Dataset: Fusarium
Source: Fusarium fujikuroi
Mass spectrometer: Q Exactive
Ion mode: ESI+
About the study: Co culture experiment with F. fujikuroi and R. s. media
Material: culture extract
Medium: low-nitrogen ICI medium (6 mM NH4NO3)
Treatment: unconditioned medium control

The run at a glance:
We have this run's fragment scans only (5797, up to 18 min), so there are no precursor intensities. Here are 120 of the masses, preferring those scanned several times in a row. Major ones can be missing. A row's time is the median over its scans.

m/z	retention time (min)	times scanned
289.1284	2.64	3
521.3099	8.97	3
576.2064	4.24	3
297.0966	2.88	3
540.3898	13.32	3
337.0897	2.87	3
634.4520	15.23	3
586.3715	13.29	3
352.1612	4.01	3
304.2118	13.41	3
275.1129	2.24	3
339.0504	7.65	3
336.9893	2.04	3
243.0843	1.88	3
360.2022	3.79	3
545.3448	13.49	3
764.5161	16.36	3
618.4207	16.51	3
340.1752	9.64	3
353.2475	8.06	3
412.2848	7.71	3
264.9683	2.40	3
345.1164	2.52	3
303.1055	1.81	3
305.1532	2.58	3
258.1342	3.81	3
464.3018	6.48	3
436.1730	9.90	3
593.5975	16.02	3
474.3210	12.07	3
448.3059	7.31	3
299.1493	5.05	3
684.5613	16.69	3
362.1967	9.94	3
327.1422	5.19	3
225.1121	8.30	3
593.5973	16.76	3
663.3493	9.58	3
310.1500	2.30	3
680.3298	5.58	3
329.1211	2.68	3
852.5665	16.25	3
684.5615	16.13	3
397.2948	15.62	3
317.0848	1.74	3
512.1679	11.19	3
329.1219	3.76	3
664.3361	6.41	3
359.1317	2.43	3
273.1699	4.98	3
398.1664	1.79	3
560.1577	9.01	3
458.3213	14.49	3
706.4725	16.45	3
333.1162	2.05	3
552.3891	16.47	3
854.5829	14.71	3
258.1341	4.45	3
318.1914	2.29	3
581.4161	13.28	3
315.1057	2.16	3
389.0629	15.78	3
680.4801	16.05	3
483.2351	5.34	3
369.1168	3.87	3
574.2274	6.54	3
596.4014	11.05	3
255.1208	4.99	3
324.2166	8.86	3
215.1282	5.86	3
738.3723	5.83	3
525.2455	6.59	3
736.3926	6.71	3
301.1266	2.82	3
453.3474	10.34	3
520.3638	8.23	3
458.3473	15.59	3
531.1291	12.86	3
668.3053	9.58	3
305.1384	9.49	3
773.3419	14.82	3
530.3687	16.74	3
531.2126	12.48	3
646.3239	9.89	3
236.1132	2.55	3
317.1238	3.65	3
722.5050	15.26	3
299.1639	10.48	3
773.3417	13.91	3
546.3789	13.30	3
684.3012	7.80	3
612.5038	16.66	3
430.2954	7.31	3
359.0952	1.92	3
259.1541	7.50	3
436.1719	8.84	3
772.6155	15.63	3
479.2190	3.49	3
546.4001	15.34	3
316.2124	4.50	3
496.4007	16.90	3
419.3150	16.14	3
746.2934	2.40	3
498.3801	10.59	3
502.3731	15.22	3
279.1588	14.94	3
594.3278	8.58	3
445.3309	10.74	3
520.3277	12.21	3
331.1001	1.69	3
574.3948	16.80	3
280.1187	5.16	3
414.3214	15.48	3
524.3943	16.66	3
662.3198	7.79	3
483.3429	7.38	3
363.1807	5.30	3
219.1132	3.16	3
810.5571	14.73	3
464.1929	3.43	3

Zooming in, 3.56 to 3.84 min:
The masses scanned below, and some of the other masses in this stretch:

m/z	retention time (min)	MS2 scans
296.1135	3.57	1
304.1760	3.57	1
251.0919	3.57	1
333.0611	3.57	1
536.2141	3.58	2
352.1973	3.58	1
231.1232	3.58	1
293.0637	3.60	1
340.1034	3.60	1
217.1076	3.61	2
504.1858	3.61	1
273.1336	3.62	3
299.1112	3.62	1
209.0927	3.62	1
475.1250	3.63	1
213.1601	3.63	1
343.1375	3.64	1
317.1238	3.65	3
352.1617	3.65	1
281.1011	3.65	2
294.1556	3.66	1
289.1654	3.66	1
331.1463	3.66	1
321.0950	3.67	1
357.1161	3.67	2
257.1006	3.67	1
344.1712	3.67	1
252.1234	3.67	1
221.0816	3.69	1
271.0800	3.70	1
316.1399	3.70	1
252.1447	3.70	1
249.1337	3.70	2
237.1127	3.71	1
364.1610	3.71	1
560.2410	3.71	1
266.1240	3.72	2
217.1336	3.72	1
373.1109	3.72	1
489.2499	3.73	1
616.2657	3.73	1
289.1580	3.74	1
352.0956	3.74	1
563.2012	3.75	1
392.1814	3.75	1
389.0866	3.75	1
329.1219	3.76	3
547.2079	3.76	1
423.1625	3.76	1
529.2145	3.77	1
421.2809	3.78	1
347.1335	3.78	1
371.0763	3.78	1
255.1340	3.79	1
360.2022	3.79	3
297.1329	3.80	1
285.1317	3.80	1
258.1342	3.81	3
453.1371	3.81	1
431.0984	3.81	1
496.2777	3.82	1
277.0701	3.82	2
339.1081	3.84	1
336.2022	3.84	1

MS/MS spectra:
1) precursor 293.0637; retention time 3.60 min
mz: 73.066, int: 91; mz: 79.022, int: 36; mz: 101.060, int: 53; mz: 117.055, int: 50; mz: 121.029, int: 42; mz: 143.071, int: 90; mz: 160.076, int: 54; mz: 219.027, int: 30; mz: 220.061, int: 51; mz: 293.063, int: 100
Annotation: Low-mass fragments fit 117.055 C5H9O3+, 101.060 C5H9O2+, 73.066 C4H9O+.

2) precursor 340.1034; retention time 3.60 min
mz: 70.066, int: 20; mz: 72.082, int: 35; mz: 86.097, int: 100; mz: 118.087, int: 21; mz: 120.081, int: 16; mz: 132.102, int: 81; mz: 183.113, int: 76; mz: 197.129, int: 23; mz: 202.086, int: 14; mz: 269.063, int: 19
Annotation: Tentative composition C15H18NO8+. A better scan would help confirm this. Confidence 0.58.
Peaks:
70.066: C4H8N+
72.082: C4H10N+
86.097: C5H12N+
118.087: C5H12NO2+
120.081: C8H10N+
202.086: C12H12NO2+

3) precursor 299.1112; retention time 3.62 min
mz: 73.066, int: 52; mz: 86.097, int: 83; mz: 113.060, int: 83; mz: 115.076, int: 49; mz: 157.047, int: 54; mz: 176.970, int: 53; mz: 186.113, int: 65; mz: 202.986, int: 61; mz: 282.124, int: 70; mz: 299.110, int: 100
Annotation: Low-mass fragments fit 86.097 C5H12N+, 73.066 C4H9O+. Often a marker: 86.097 (leucine or isoleucine immonium); isomers are possible.

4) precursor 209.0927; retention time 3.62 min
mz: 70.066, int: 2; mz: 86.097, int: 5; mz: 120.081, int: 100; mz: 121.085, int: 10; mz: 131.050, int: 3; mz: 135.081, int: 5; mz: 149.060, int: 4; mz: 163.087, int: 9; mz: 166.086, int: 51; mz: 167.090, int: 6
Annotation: [M+H]+ of C10H12N2O3, probably N-carbamoylphenylalanine, NC(=O)NC(Cc1ccccc1)C(=O)O. Confidence 0.75. Class: Carboxylic acids and derivatives.
Peaks:
120.081: C8H10N+ phenylalanine immonium
135.081: C9H11O+ (loss of CH2N2O2)
149.060: C9H9O2+ (*C(Cc1ccccc1)C(=O)O)
163.087: C9H11N2O+ (loss of CH2O2)
166.086: C9H12NO2+ (loss of HNCO)
Structure candidates for C10H12N2O3 [M+H]+, most likely first:
N-carbamoylphenylalanine, NC(=O)NC(Cc1ccccc1)C(=O)O 0.75
other 0.25

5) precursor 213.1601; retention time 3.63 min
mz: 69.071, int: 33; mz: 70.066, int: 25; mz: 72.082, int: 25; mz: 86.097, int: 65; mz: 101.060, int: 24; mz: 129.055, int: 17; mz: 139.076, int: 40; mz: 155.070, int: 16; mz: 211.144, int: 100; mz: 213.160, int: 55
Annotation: Likely formula C11H20N2O2 ([M+H]+, ion C11H21N2O2+). Confidence 0.79. Class: Carboxylic acids and derivatives.
Peaks:
69.071: C5H9+
70.066: C4H8N+
72.082: C4H10N+
86.097: C5H12N+
101.060: C5H9O2+
139.076: C8H11O2+ (loss of C3H10N2)
213.160: C11H21N2O2+ precursor
Structure candidates for C11H20N2O2 [M+H]+, most likely first:
3-[(2S)-butan-2-yl]-6-propan-2-ylpiperazine-2,5-dione, CCC(C)C1NC(=O)C(C(C)C)NC1=O 0.12
other 0.88

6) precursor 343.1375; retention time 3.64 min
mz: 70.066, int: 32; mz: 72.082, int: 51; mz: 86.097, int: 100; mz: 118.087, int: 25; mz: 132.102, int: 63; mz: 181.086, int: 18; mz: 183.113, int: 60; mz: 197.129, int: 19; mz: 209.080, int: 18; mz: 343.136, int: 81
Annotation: Losses from the precursor: C6H10O5 to 181.086. Low-mass fragments fit 118.087 C5H12NO2+, 86.097 C5H12N+, 72.082 C4H10N+, 70.066 C4H8N+. Often a marker: 86.097 (leucine or isoleucine immonium), 70.066 (proline immonium); isomers are possible.

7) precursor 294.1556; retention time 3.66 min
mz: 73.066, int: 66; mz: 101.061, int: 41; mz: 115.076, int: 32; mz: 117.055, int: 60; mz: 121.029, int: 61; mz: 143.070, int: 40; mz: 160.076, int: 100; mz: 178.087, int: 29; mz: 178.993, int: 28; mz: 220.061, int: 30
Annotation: Low-mass fragments fit 117.055 C5H9O3+, 101.061 C5H9O2+, 73.066 C4H9O+.

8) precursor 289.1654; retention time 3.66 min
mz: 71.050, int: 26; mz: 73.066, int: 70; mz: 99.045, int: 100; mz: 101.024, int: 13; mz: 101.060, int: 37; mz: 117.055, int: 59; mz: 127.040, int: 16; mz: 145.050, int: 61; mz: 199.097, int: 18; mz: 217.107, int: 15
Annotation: Tentative composition C14H25O6+. Confidence 0.65.
Peaks:
71.050: C4H7O+
73.066: C4H9O+
99.045: C5H7O2+
101.024: C4H5O3+
101.060: C5H9O2+
117.055: C5H9O3+
127.040: C6H7O3+
145.050: C6H9O4+
199.097: C10H15O4+ (loss of C4H10O2)
217.107: C10H17O5+ (loss of C4H8O)

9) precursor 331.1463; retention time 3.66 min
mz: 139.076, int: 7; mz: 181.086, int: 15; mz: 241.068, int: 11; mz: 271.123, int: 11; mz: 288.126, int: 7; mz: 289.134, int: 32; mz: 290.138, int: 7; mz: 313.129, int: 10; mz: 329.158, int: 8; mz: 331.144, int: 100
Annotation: No annotation.

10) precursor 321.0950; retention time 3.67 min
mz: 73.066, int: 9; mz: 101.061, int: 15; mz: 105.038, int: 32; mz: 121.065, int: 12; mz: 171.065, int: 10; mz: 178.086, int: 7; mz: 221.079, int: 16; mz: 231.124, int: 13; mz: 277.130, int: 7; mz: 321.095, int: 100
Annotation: Tentative composition C14H18NaO7+. Another ion of the same compound would help confirm this.

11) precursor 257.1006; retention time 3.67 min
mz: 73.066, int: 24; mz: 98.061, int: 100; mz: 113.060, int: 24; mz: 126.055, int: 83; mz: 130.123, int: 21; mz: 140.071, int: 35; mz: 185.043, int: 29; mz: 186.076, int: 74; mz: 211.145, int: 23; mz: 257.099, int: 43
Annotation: Low-mass fragments fit 113.060 C6H9O2+, 98.061 C5H8NO+, 73.066 C4H9O+.

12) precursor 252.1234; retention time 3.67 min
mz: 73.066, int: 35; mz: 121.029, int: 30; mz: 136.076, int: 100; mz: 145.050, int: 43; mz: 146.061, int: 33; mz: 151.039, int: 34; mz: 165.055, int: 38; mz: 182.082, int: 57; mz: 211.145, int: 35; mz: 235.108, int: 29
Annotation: [M+H]+ of C13H17NO4, probably Tyr-C4:0, CCCC(=O)NC(Cc1ccc(O)cc1)C(=O)O. Confidence 0.75. Class: Carboxylic acids and derivatives.
Peaks:
73.066: C4H9O+ (*C(=O)CCC)
121.029: C7H5O2+
136.076: C8H10NO+ tyrosine immonium
145.050: C6H9O4+
146.061: C9H8NO+
151.039: C8H7O3+
165.055: C9H9O3+ (*C(Cc1ccc(O)cc1)C(=O)O)
182.082: C9H12NO3+ (*NC(Cc1ccc(O)cc1)C(=O)O)
Structure candidates for C13H17NO4 [M+H]+, most likely first:
Tyr-C4:0, CCCC(=O)NC(Cc1ccc(O)cc1)C(=O)O 0.75
CC(C)C(=O)NC(Cc1ccc(O)cc1)C(=O)O 0.08
other 0.17

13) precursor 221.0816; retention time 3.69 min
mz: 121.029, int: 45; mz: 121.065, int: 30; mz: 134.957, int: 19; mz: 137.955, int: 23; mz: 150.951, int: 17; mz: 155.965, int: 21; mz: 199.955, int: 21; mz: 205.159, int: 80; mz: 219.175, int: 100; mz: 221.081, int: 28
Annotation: No annotation.

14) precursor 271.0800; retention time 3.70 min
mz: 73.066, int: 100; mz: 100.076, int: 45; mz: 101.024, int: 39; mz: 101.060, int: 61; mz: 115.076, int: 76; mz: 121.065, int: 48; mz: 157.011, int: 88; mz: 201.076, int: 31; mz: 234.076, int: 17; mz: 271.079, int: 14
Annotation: Low-mass fragments fit 101.060 C5H9O2+, 101.024 C4H5O3+, 100.076 C5H10NO+, 73.066 C4H9O+.

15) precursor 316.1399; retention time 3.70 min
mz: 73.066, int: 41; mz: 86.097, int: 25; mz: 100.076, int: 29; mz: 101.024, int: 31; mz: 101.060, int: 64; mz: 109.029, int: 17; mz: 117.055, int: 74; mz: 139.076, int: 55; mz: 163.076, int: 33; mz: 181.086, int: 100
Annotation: Ranked ion formulas (unconfirmed): C14H22NO7+ 0.63. Under C14H22NO7+: peaks explained: 181.086 C10H13O3+, 163.076 C10H11O2+, 139.076 C8H11O2+, 117.055 C5H9O3+, 109.029 C6H5O2+, 101.060 C5H9O2+, 101.024 C4H5O3+, 73.066 C4H9O+.

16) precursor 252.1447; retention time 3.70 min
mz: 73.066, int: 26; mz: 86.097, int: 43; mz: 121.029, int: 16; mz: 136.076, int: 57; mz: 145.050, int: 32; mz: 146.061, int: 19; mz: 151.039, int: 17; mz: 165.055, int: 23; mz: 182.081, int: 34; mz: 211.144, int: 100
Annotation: Tentative composition C10H22NO6+. This spectrum alone may not be enough to confirm it. Much of the strong signal is not assigned to this ion.

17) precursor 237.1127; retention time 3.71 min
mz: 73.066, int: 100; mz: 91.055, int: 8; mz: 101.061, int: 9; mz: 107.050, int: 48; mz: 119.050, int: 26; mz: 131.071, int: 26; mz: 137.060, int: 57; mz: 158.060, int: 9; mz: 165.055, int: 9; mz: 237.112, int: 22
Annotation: Likely formula C13H16O4 ([M+H]+, ion C13H17O4+). Confidence 0.94.
Peaks:
73.066: C4H9O+
91.055: C7H7+
101.061: C5H9O2+
107.050: C7H7O+
119.050: C8H7O+
131.071: C6H11O3+
137.060: C8H9O2+
165.055: C9H9O3+ (loss of C4H8O)
237.112: C13H17O4+ precursor

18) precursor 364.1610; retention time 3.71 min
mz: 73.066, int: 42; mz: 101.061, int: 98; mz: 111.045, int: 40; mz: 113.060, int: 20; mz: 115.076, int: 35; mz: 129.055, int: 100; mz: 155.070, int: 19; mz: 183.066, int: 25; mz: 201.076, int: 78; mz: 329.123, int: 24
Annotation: Low-mass fragments fit 113.060 C6H9O2+, 101.061 C5H9O2+, 73.066 C4H9O+.

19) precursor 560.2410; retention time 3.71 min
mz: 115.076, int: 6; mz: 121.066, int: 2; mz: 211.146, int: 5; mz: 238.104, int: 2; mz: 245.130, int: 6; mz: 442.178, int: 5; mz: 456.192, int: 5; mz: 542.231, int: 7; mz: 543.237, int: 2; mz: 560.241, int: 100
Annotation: Losses from the precursor: H2O to 542.231. Low-mass fragments fit 121.066 C8H9O+, 115.076 C6H11O2+.

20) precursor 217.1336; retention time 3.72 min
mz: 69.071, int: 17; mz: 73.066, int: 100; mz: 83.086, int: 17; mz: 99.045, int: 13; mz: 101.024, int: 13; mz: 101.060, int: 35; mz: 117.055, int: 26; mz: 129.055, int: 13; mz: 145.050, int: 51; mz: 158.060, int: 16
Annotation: Tentative composition C13H17N2O+. This spectrum alone may not be enough to confirm it. Confidence 0.75.
Peaks:
69.071: C5H9+
73.066: C4H9O+
83.086: C6H11+
158.060: C10H8NO+ (loss of C3H9N)

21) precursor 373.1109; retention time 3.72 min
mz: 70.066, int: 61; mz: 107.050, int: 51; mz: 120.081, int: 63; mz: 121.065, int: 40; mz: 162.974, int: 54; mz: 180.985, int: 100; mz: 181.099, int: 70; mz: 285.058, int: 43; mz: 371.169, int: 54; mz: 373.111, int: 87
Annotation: Low-mass fragments fit 120.081 C8H10N+, 107.050 C7H7O+, 70.066 C4H8N+. Often a marker: 120.081 (phenylalanine immonium), 70.066 (proline immonium); isomers are possible.

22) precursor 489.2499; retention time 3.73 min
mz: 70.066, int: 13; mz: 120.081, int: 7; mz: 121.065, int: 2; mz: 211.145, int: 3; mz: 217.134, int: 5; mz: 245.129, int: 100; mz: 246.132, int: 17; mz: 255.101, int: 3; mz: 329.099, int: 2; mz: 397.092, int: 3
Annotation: The ion is C28H33N4O4+. Confidence 1.00. Class: Carboxylic acids and derivatives.
Peaks:
70.066: C4H8N+
120.081: C8H10N+
217.134: C13H17N2O+
245.129: C14H17N2O2+

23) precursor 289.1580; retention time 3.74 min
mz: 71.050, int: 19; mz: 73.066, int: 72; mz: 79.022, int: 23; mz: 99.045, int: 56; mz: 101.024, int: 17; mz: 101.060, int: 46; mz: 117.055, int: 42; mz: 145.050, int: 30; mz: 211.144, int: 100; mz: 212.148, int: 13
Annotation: Ranked ion formulas (unconfirmed): C13H25N2O3S+ 0.56. If right, neutral C13H24N2O3S, [M+H]+. Under C13H25N2O3S+: fragment formulas: 211.144 C11H19N2O2+, 117.055 C5H9O3+, 101.060 C5H9O2+, 101.024 C4H5O3+, 99.045 C5H7O2+, 79.022 C2H7OS+, 73.066 C4H9O+, 71.050 C4H7O+.

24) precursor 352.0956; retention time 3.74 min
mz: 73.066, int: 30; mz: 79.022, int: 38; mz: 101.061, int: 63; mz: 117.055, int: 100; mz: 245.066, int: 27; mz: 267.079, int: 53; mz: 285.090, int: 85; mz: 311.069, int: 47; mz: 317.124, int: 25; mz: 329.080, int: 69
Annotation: Low-mass fragments fit 117.055 C5H9O3+, 101.061 C5H9O2+, 73.066 C4H9O+.

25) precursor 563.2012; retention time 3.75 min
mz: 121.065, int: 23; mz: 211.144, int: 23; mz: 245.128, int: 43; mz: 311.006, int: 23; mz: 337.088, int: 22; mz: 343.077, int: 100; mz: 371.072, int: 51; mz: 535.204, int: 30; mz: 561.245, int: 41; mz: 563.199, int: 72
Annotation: No confident match or formula.

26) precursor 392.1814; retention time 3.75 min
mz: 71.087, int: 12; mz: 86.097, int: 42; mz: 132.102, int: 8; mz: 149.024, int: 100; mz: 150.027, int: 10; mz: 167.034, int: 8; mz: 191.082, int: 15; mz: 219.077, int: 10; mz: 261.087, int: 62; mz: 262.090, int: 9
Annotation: Likely formula C19H25N3O6 ([M+H]+, ion C19H26N3O6+). Confidence 0.87.
Peaks:
71.087: C5H11+
86.097: C5H12N+
132.102: C6H14NO2+
149.024: C8H5O3+
167.034: C8H7O4+
191.082: C10H11N2O2+
219.077: C11H11N2O3+
261.087: C13H13N2O4+

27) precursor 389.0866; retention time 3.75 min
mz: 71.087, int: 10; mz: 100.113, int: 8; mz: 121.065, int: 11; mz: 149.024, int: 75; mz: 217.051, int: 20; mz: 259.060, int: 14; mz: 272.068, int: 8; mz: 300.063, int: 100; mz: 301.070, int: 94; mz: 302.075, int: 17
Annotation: Low-mass fragments fit 121.065 C8H9O+, 100.113 C6H14N+, 71.087 C5H11+.

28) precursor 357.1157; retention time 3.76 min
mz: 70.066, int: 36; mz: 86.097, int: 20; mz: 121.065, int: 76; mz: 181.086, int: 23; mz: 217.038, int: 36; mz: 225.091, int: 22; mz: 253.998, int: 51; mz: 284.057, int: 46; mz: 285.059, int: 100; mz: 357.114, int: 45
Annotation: Reads as metal adduct ion. Confidence 0.54.

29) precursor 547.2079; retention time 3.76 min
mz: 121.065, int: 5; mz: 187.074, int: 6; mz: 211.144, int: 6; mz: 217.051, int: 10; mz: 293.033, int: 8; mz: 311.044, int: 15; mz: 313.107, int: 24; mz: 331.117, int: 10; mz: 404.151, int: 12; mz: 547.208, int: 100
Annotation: Ranked ion formulas (unconfirmed): C30H31N2O8+ 0.65. If right, neutral C30H30N2O8, [M+H]+. Under C30H31N2O8+: assigned product ions: 404.151 C24H22NO5+, 331.117 C18H19O6+, 313.107 C18H17O5+, 217.051 C12H9O4+, 211.144 C11H19N2O2+, 121.065 C8H9O+.

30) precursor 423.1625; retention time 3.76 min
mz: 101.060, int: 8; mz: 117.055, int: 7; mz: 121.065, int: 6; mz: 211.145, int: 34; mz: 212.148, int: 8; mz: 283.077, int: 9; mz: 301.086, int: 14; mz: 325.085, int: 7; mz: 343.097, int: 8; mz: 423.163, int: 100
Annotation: Low-mass fragments fit 121.065 C8H9O+, 117.055 C5H9O3+, 101.060 C5H9O2+.

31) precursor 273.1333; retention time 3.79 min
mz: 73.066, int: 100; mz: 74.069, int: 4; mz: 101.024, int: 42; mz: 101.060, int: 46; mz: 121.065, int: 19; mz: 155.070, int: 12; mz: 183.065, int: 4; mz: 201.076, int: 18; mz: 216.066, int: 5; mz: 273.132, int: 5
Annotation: Ranked ion formulas (unconfirmed): C13H21O6+ 0.78. If right, neutral C13H20O6, [M+H]+. Under C13H21O6+: fragment formulas: 201.076 C9H13O5+, 183.065 C9H11O4+, 155.070 C8H11O3+, 121.065 C8H9O+, 101.060 C5H9O2+, 101.024 C4H5O3+, 73.066 C4H9O+.

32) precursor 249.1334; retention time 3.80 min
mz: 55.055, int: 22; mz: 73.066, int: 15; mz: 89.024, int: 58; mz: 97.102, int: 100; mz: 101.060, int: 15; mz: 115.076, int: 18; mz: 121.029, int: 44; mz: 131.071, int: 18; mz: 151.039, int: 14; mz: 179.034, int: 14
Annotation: Likely formula C11H20O6 ([M+H]+, ion C11H21O6+). Confidence 0.92.
Peaks:
55.055: C4H7+
73.066: C4H9O+
89.024: C3H5O3+
97.102: C7H13+
101.060: C5H9O2+
115.076: C6H11O2+
121.029: C7H5O2+
131.071: C6H11O3+
151.039: C8H7O3+

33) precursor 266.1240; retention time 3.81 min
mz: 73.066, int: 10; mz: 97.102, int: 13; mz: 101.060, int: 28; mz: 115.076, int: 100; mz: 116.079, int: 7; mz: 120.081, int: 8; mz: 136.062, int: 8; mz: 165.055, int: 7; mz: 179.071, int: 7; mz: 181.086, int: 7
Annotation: Tentative composition C10H20NO7+. Confidence 0.53.
Peaks:
73.066: C4H9O+
97.102: C7H13+
101.060: C5H9O2+
115.076: C6H11O2+
165.055: C9H9O3+

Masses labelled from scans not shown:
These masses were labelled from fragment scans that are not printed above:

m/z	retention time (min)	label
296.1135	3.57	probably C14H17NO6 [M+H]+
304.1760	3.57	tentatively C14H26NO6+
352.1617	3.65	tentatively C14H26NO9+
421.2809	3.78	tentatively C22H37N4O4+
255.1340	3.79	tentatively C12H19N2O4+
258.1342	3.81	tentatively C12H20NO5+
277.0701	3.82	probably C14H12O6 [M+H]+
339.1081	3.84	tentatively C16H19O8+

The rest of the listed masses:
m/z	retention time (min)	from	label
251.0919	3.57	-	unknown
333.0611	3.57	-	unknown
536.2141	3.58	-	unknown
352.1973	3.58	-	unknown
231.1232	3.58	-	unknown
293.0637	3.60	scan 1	unknown
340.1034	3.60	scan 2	tentatively C15H18NO8+
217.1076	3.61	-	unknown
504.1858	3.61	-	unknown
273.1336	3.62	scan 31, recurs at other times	unknown (perhaps background, or a peak's tail)
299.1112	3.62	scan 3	unknown
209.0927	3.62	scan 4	likely N-carbamoylphenylalanine, C10H12N2O3 [M+H]+
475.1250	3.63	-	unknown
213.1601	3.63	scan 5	probably C11H20N2O2 [M+H]+
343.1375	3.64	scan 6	unknown
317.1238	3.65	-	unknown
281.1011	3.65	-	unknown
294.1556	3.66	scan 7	unknown
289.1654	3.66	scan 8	tentatively C14H25O6+
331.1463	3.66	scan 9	unknown
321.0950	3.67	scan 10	tentatively C14H18NaO7+
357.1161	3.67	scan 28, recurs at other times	probably a metal adduct ion (perhaps background, or a peak's tail)
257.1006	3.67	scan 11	unknown
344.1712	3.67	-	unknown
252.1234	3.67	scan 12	likely Tyr-C4:0, C13H17NO4 [M+H]+
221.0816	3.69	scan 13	unknown
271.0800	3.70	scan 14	unknown
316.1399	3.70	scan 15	unknown
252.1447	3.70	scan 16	tentatively C10H22NO6+ (the spectrum may be mixed)
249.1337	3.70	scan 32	probably C11H20O6 [M+H]+
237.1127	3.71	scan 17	probably C13H16O4 [M+H]+
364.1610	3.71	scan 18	unknown
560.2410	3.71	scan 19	unknown
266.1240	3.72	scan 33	tentatively C10H20NO7+
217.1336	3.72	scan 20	tentatively C13H17N2O+
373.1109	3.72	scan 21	unknown
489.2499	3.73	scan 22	C28H33N4O4+
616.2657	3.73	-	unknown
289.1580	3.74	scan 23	unknown
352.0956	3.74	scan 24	unknown
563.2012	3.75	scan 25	unknown
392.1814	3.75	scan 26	probably C19H25N3O6 [M+H]+
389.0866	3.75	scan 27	unknown
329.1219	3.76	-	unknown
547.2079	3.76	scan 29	unknown
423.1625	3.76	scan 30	unknown
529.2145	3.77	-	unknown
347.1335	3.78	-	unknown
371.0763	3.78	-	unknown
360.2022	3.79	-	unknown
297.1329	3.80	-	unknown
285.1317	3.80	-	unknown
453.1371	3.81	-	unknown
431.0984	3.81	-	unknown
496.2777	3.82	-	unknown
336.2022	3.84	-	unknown